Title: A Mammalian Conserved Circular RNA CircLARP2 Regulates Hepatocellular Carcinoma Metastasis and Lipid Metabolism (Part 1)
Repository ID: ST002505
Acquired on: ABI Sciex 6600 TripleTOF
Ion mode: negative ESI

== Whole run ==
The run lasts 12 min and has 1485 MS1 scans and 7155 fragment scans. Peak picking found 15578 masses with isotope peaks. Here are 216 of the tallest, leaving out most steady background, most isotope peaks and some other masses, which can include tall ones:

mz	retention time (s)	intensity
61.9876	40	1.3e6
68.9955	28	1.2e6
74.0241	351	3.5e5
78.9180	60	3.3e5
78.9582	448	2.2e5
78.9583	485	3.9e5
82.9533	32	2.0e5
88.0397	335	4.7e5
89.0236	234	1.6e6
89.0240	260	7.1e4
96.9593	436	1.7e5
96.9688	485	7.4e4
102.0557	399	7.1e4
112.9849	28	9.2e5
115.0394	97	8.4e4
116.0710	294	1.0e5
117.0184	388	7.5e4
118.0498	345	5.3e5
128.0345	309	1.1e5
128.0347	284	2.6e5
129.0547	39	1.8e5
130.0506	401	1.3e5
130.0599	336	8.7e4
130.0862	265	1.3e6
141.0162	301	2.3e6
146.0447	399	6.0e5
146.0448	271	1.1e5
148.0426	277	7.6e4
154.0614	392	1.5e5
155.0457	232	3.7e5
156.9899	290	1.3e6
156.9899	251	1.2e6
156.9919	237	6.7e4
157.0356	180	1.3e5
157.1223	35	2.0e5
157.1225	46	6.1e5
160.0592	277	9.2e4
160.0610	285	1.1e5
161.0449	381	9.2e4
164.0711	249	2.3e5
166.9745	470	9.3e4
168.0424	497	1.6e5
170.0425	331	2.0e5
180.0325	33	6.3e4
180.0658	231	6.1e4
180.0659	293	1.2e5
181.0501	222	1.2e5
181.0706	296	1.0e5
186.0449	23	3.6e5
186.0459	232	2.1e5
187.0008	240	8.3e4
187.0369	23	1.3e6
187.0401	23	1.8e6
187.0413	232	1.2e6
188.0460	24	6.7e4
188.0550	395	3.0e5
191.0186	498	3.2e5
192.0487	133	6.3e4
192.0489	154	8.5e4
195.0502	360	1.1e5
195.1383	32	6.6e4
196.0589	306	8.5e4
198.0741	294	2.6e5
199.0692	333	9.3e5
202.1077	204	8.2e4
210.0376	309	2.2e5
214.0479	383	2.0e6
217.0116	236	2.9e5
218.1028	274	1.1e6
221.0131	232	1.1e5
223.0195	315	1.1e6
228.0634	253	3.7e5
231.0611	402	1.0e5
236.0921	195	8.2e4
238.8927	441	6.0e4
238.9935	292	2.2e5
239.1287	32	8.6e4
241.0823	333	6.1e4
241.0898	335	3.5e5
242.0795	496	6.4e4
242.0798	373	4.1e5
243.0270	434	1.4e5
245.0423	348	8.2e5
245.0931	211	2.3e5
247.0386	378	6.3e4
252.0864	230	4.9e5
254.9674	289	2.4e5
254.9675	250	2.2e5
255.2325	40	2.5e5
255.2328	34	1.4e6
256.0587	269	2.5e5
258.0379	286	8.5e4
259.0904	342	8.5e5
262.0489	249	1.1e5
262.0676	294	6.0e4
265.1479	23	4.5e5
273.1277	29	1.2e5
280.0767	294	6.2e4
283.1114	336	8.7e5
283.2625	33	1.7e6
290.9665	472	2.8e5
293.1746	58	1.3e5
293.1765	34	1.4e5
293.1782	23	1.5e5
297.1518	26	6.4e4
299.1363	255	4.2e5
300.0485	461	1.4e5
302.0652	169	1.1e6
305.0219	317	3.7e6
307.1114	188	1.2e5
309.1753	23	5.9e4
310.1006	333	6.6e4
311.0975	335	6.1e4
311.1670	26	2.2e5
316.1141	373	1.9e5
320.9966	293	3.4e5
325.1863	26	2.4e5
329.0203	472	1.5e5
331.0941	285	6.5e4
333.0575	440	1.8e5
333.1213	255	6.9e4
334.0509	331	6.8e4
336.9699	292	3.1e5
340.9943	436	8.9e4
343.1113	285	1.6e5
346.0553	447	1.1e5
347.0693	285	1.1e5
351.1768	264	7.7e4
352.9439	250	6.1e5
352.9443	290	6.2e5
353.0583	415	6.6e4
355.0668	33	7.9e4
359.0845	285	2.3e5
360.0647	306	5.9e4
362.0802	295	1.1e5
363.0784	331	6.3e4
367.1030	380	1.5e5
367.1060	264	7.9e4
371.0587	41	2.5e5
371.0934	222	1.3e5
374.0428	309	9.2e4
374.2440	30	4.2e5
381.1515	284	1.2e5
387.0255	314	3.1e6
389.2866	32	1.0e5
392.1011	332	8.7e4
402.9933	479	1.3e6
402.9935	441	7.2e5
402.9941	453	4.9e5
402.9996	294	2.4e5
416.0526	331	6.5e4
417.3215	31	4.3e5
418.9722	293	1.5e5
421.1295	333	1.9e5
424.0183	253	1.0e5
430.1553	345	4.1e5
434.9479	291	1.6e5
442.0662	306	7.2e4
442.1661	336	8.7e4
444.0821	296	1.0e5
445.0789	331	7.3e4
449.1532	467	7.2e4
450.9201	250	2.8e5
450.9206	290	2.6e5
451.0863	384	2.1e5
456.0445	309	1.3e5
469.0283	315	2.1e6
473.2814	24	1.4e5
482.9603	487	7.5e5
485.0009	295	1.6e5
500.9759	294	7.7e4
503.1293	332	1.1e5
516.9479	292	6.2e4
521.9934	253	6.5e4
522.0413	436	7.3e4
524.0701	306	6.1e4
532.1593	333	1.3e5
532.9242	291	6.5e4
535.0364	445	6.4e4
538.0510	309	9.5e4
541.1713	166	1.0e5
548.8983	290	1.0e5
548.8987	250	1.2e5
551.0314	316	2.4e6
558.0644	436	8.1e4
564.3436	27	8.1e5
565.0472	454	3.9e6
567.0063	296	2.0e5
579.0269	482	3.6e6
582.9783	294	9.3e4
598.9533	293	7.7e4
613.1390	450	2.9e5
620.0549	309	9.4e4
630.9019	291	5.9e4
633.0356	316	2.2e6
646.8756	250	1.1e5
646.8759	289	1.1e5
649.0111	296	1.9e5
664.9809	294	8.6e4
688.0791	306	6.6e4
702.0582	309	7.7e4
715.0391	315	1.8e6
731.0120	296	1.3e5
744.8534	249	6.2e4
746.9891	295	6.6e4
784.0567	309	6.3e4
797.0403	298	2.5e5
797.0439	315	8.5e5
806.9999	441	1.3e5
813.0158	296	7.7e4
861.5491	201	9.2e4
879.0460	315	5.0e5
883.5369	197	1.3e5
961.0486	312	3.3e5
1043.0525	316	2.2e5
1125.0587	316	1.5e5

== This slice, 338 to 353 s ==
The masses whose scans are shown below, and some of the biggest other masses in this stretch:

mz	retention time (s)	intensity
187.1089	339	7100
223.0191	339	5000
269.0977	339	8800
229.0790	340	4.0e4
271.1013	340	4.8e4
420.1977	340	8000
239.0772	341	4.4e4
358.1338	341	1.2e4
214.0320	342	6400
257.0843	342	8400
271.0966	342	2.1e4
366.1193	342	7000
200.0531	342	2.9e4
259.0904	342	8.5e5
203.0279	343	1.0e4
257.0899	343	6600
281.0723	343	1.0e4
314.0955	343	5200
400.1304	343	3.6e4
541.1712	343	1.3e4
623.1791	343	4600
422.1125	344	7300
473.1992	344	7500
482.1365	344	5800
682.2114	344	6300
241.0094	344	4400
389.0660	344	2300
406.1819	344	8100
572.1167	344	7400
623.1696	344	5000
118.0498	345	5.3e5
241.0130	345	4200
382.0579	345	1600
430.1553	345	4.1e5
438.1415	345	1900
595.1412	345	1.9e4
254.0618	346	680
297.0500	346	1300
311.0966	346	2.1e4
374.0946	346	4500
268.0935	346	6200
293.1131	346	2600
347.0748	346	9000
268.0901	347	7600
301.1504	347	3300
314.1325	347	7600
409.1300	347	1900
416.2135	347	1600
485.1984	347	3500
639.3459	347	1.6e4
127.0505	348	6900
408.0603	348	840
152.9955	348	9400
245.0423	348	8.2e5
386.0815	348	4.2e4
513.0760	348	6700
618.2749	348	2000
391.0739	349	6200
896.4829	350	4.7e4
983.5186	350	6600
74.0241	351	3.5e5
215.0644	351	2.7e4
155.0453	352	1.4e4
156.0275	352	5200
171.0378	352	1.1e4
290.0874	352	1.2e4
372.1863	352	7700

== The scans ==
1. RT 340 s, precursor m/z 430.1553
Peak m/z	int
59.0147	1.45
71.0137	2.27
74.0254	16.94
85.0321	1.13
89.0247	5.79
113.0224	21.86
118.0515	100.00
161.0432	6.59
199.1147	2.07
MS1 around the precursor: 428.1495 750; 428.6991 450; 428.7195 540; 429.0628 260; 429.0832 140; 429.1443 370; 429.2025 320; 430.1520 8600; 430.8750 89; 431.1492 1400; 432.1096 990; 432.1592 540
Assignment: Ion formula probably C15H28NO13-. Estimated probability 0.50.
Peak formulas, by exact mass:
  74.0254 C2H4NO2-
  89.0247 C3H5O3-
  118.0515 C4H8NO3-

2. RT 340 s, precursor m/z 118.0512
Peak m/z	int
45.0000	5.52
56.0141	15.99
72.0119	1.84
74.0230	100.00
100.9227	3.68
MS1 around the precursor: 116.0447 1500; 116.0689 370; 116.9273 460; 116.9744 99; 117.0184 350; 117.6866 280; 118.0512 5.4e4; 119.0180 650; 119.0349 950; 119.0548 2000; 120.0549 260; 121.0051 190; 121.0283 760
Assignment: The ion is C4H8NO3-. A better scan would help confirm this. Much of the strong signal is not assigned to this ion.

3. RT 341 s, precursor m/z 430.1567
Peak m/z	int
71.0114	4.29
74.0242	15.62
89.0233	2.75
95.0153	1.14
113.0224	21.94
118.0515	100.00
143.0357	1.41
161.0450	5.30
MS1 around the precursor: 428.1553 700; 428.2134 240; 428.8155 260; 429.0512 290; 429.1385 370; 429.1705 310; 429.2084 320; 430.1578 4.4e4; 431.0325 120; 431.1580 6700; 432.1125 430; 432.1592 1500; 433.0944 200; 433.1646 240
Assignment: Ion formula probably C15H28NO13-. Estimated probability 0.50.
Peak formulas, by exact mass:
  74.0242 C2H4NO2-
  118.0515 C4H8NO3-
  161.0450 C6H9O5-

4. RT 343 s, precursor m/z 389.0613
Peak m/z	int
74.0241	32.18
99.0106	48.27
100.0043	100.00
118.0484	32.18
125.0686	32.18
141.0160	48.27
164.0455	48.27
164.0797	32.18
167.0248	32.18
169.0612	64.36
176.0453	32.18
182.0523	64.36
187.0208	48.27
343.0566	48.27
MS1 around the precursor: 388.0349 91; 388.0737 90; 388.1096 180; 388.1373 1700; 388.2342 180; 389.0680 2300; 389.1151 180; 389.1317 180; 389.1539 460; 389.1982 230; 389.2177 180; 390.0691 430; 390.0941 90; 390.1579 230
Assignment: Precursor loses CH2O2 to 343.0566. Fragments with one fitting formula: 169.0612 C7H9N2O3-, 100.0043 C3H2NO3-, 74.0241 C2H4NO2-. Possible markers: 74.0241 (glycinate).

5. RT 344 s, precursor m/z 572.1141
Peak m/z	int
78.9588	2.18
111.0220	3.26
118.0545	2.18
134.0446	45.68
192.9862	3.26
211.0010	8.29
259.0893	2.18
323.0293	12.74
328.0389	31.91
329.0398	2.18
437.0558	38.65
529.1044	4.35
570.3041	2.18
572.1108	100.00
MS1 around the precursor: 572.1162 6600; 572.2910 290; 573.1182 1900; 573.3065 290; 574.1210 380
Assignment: Tentatively Nc1ncnc2c1ncn2C1OC(CO)C(O)C1OP(=O)(O)OCC1OC(n2ccc(=O)[nH]c2=O)C(O)C1O or a related isomer (C19H24N7O12P, [M-H]-). Estimated probability 0.52.
Peak formulas, by exact mass:
  78.9588 O3P-
  111.0220 C2H8O3P-
  529.1044 C18H22N6O11P- (loss of HNCO)
  572.1108 C19H23N7O12P- (precursor)

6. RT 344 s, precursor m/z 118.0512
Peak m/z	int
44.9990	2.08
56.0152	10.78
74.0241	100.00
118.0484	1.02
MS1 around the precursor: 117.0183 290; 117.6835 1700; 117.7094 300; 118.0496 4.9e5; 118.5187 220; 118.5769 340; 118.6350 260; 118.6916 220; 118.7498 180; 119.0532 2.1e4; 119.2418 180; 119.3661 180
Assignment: Likely threonine, CC(O)C(N)C(=O)O (C4H9NO3, [M-H]-). Estimated probability 0.73.
Structure candidates for C4H9NO3 [M-H]-, most likely first:
  threonine, CC(O)C(N)C(=O)O: 0.73
  1-amino-1,3-dihydroxybutan-2-one, CC(O)C(=O)C(N)O: 0.05
  CC(O)C(O)C=NO (in silico): 0.03
  other: 0.19
Peak formulas, by exact mass:
  56.0152 C2H2NO- (loss of C2H6O2)
  74.0241 C2H4NO2- glycinate

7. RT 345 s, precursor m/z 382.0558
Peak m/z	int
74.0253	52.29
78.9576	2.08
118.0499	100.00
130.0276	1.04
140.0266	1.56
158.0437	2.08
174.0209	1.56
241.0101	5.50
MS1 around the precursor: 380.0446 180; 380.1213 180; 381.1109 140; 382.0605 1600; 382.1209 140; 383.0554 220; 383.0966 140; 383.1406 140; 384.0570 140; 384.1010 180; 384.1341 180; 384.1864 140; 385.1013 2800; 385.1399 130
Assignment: Fragments with one fitting formula: 118.0499 C4H8NO3-, 74.0253 C2H4NO2-. Possible markers: 74.0253 (glycinate).

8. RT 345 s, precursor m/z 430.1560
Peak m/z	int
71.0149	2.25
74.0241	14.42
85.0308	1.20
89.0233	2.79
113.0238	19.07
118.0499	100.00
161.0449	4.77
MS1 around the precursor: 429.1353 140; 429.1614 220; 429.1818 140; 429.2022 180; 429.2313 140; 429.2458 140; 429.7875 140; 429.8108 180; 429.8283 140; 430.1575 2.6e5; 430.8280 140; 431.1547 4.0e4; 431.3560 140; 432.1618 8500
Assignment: Ion formula probably C15H28NO13-. Estimated probability 0.50.
Peak formulas, by exact mass:
  74.0241 C2H4NO2-
  113.0238 C5H5O3-
  118.0499 C4H8NO3-
  161.0449 C6H9O5-

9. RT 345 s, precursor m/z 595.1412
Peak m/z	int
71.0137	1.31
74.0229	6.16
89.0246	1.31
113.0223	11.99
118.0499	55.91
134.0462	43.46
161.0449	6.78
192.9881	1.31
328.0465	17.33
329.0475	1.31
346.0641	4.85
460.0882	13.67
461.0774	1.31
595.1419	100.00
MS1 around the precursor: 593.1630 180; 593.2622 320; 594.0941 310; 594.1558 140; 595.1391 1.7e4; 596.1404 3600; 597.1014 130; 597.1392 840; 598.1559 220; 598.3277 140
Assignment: Ion formula probably C20H24N10O10P-. Estimated probability 0.79.
Peak formulas, by exact mass:
  118.0499 C4H8NO3-
  595.1419 C20H24N10O10P- (precursor)

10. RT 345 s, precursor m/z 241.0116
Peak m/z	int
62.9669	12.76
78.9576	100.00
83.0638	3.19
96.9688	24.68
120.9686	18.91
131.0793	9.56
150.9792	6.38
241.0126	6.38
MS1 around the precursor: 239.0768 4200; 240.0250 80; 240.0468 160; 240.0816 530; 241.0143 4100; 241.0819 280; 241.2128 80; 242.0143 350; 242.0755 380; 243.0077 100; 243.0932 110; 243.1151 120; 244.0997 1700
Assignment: The ion is C6H10O8P-. A better scan would help confirm this.

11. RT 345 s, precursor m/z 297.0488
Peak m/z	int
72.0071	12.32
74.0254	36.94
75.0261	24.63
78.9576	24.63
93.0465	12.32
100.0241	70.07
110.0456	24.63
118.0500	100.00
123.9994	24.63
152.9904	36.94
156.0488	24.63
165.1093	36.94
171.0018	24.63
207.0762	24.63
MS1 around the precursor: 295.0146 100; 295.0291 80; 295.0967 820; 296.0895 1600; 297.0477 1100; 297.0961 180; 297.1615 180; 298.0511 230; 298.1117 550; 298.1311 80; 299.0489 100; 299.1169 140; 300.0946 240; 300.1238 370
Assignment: Fragments with one fitting formula: 118.0500 C4H8NO3-, 74.0254 C2H4NO2-. Possible markers: 74.0254 (glycinate).

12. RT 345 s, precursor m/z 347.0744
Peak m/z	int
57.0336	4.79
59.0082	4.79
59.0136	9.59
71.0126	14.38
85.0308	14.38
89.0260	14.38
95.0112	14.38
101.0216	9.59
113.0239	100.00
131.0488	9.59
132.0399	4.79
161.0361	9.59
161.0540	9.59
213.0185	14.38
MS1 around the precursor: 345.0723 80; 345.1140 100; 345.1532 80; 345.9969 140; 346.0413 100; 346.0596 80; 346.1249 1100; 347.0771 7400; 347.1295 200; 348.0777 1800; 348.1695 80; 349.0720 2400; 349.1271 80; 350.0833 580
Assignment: Ion formula probably C11H20ClO10-. Another ion of the same compound would help confirm this. Estimated probability 0.61.
Peak formulas, by exact mass:
  57.0336 C3H5O-
  59.0136 C2H3O2-
  113.0239 C5H5O3-
  161.0361 C7H10ClO2-

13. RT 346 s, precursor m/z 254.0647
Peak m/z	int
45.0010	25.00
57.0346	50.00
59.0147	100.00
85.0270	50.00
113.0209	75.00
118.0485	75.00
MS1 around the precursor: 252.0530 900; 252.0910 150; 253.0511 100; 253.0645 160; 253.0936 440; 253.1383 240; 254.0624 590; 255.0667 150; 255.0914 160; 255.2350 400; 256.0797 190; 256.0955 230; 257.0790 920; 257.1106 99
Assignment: Fragments with one fitting formula: 59.0147 C2H3O2-, 57.0346 C3H5O-.

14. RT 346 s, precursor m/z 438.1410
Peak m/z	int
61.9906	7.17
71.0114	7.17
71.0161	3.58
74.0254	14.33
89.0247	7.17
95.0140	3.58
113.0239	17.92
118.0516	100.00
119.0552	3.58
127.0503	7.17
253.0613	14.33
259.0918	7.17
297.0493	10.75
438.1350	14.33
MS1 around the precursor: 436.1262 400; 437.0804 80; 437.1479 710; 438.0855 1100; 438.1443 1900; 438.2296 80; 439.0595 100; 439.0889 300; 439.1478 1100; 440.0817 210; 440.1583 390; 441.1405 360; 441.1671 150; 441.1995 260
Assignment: Fragments with one fitting formula: 118.0516 C4H8NO3-, 113.0239 C5H5O3-, 89.0247 C3H5O3-, 74.0254 C2H4NO2-. Possible markers: 113.0239 (hexuronic acid or hexose fragment).

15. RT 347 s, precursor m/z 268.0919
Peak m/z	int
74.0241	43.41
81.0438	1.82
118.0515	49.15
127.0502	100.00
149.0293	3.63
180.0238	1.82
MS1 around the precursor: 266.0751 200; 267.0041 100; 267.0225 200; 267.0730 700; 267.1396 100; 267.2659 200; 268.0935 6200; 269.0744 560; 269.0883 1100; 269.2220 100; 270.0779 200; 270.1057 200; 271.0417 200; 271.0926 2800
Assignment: Fragments with one fitting formula: 118.0515 C4H8NO3-, 74.0241 C2H4NO2-. Possible markers: 74.0241 (glycinate). Candidate ion formulas, none certain: C11H14N3O5-, score 0.10.

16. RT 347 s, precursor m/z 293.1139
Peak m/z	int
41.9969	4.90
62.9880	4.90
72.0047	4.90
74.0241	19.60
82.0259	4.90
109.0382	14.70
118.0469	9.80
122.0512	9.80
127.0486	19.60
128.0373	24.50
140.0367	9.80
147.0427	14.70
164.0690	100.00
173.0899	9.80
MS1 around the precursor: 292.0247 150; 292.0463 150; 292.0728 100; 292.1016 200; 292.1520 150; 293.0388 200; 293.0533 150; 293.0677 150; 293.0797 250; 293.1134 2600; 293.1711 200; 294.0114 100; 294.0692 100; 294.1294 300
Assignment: The ion is C14H17N2O5-. Estimated probability 0.99. Likely class: Carboxylic acids and derivatives.
Peak formulas, by exact mass:
  74.0241 C2H4NO2-

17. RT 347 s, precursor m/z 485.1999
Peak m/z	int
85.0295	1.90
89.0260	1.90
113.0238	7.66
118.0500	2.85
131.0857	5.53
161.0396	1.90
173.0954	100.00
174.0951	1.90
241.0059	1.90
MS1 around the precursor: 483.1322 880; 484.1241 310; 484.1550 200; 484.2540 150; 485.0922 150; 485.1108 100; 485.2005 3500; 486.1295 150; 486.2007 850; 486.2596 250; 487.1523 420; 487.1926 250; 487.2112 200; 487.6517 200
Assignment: Fragments with one fitting formula: 131.0857 C10H11-, 113.0238 C5H5O3-.

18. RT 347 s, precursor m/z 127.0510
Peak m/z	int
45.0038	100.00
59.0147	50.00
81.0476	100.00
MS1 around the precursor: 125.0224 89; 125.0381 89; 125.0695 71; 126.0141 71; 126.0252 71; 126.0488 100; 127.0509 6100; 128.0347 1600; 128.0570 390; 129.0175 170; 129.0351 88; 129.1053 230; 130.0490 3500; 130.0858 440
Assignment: Ion formula probably C5H7N2O2-.

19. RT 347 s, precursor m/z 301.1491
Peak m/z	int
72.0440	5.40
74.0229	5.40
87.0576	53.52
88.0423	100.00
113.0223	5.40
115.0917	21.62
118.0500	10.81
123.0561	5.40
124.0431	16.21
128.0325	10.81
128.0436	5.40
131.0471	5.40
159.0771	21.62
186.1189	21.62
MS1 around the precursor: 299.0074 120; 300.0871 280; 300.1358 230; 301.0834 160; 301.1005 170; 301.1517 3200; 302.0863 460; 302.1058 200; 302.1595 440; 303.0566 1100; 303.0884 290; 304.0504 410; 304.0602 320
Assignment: The ion is C12H21N4O5-. A better scan would help confirm this. Much of the strong signal is not assigned to this ion.

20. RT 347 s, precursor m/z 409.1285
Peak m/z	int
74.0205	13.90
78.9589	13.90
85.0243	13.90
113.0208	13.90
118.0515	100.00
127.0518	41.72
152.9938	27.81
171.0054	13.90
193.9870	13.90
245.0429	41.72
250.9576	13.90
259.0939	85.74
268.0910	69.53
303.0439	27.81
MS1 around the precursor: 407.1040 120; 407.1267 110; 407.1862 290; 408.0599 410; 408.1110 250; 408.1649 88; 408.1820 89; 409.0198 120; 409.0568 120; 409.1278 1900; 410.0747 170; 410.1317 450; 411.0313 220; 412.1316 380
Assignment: Precursor loses C12H20O10 to 85.0243. Fragments with one fitting formula: 118.0515 C4H8NO3-.

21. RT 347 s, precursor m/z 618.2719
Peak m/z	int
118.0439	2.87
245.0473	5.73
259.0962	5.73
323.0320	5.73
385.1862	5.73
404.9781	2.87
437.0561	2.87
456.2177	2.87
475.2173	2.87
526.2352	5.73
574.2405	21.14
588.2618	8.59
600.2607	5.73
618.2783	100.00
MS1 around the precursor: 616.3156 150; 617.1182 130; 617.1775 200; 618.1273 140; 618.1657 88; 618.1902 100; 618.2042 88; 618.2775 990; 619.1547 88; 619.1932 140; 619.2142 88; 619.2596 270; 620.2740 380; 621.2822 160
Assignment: Precursor loses H2O to 600.2607, CH2O to 588.2618, C6H10O5 to 456.2177. Candidate ion formulas, none certain: C33H40ClF3N3O3-, score 0.50; C32H40F3N3O4P-, score 0.50.

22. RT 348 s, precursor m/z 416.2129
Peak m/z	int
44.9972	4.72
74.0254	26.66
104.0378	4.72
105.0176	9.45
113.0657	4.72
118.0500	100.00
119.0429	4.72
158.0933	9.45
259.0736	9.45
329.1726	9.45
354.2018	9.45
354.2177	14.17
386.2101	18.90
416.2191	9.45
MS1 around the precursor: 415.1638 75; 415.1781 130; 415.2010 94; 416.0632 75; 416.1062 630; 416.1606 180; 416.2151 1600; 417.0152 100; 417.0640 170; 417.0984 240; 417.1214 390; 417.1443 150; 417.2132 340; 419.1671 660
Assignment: Fragments with one fitting formula: 118.0500 C4H8NO3-, 74.0254 C2H4NO2-. Possible markers: 74.0254 (glycinate).

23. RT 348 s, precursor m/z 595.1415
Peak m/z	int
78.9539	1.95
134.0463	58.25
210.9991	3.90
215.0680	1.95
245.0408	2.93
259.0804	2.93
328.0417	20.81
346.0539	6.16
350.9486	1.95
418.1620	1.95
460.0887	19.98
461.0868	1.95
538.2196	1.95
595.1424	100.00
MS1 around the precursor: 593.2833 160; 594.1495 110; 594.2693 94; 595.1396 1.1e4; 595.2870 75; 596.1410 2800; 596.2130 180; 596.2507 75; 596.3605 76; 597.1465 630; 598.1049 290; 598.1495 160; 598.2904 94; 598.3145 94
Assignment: The ion is C20H24N10O10P-. Estimated probability 0.98. Likely class: Purine nucleotides.

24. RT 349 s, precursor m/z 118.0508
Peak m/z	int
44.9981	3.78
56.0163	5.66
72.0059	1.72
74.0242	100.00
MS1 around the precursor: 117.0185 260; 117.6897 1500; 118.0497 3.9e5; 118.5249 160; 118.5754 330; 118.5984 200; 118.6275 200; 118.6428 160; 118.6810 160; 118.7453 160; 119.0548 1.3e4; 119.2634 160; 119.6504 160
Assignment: Likely threonine, CC(O)C(N)C(=O)O (C4H9NO3, [M-H]-). Estimated probability 0.73.
Structure candidates for C4H9NO3 [M-H]-, most likely first:
  threonine, CC(O)C(N)C(=O)O: 0.73
  1-amino-1,3-dihydroxybutan-2-one, CC(O)C(=O)C(N)O: 0.05
  CC(O)C(O)C=NO (in silico): 0.03
  other: 0.19
Peak formulas, by exact mass:
  74.0242 C2H4NO2- glycinate

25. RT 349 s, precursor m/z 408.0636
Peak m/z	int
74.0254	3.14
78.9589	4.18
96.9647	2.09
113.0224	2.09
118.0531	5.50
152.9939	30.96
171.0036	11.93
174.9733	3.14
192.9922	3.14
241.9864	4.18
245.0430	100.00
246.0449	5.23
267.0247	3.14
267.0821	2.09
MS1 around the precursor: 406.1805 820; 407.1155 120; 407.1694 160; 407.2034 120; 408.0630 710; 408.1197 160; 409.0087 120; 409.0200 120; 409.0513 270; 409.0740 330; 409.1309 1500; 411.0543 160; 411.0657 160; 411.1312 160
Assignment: Candidate ion formulas, none certain: C14H19ClN3O7S-, score 0.10.

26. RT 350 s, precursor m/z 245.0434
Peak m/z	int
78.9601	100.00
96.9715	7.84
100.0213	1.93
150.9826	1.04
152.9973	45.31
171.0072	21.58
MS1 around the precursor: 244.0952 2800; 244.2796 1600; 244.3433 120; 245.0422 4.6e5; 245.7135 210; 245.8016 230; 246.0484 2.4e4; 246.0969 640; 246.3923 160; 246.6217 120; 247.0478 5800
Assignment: The ion is C6H14O8P-. A better scan would help confirm this.

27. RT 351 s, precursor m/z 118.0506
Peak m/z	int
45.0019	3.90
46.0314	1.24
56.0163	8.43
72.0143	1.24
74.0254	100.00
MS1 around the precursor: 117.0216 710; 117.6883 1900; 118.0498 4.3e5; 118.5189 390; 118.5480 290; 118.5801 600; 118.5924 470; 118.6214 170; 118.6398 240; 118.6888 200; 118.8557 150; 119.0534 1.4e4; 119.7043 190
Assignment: Likely threonine, CC(O)C(N)C(=O)O (C4H9NO3, [M-H]-). Estimated probability 0.73.
Structure candidates for C4H9NO3 [M-H]-, most likely first:
  threonine, CC(O)C(N)C(=O)O: 0.73
  1-amino-1,3-dihydroxybutan-2-one, CC(O)C(=O)C(N)O: 0.05
  CC(O)C(O)C=NO (in silico): 0.03
  other: 0.19
Peak formulas, by exact mass:
  74.0254 C2H4NO2- glycinate

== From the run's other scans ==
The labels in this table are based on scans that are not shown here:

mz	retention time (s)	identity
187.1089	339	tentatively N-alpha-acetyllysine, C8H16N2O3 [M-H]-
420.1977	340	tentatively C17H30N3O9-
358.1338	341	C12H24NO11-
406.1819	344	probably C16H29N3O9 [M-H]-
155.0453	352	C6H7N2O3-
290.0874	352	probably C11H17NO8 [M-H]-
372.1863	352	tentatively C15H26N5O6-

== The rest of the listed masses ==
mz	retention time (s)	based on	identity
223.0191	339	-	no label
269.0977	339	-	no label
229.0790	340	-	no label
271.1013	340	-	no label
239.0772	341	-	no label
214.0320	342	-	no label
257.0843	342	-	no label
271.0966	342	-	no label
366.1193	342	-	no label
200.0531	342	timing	probably [M-H+CH3COONa]- of the molecule that gives 118.0498 (likely threonine)
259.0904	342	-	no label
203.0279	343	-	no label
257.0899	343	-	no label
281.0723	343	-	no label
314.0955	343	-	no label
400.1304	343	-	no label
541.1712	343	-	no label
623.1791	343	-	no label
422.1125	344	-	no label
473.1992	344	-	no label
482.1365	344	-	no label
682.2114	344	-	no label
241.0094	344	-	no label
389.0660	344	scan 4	no label
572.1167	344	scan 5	tentatively Nc1ncnc2c1ncn2C1OC(CO)C(O)C1OP(=O)(O)OCC1OC(n2ccc(=O)[nH]c2=O)C(O)C1O or an isomer, C19H24N7O12P [M-H]-
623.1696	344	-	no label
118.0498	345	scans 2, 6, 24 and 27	likely threonine, C4H9NO3 [M-H]-
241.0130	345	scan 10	probably C6H10O8P-
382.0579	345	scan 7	no label
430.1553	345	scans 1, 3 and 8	tentatively C15H28NO13-
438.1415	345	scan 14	no label
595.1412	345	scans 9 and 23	tentatively C20H24N10O10P-
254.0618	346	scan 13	no label
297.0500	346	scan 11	no label
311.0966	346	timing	probably [M-H]- of the molecule that gives 347.0748 (tentatively C11H20O10)
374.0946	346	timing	probably [M+NO3]- of the molecule that gives 347.0748 (tentatively C11H20O10)
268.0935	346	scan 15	no label
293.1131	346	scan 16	C14H17N2O5-
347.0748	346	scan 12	tentatively C11H20ClO10-, which with 311.0966 and 374.0946 fits [M+Cl]- of C11H20O10
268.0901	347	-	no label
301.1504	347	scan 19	probably C12H21N4O5- (the spectrum may be mixed)
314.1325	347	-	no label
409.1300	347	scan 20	no label
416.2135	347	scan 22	no label
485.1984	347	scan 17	no label
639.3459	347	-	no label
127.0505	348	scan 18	tentatively C5H7N2O2-
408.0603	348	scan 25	no label
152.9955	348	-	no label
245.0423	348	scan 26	probably C6H14O8P-
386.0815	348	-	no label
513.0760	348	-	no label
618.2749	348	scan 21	no label
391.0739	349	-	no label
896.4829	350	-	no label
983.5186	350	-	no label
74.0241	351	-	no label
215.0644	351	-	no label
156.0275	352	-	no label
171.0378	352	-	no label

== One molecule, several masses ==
- At 345 s, 2 masses probably come from one molecule, likely threonine (C4H9NO3): 118.0498 [M-H]- and 200.0531 [M-H+CH3COONa]-.
- At 346 s, 3 masses probably come from one molecule, C11H20O10: 347.0748 [M+Cl]-, 311.0966 [M-H]- and 374.0946 [M+NO3]-.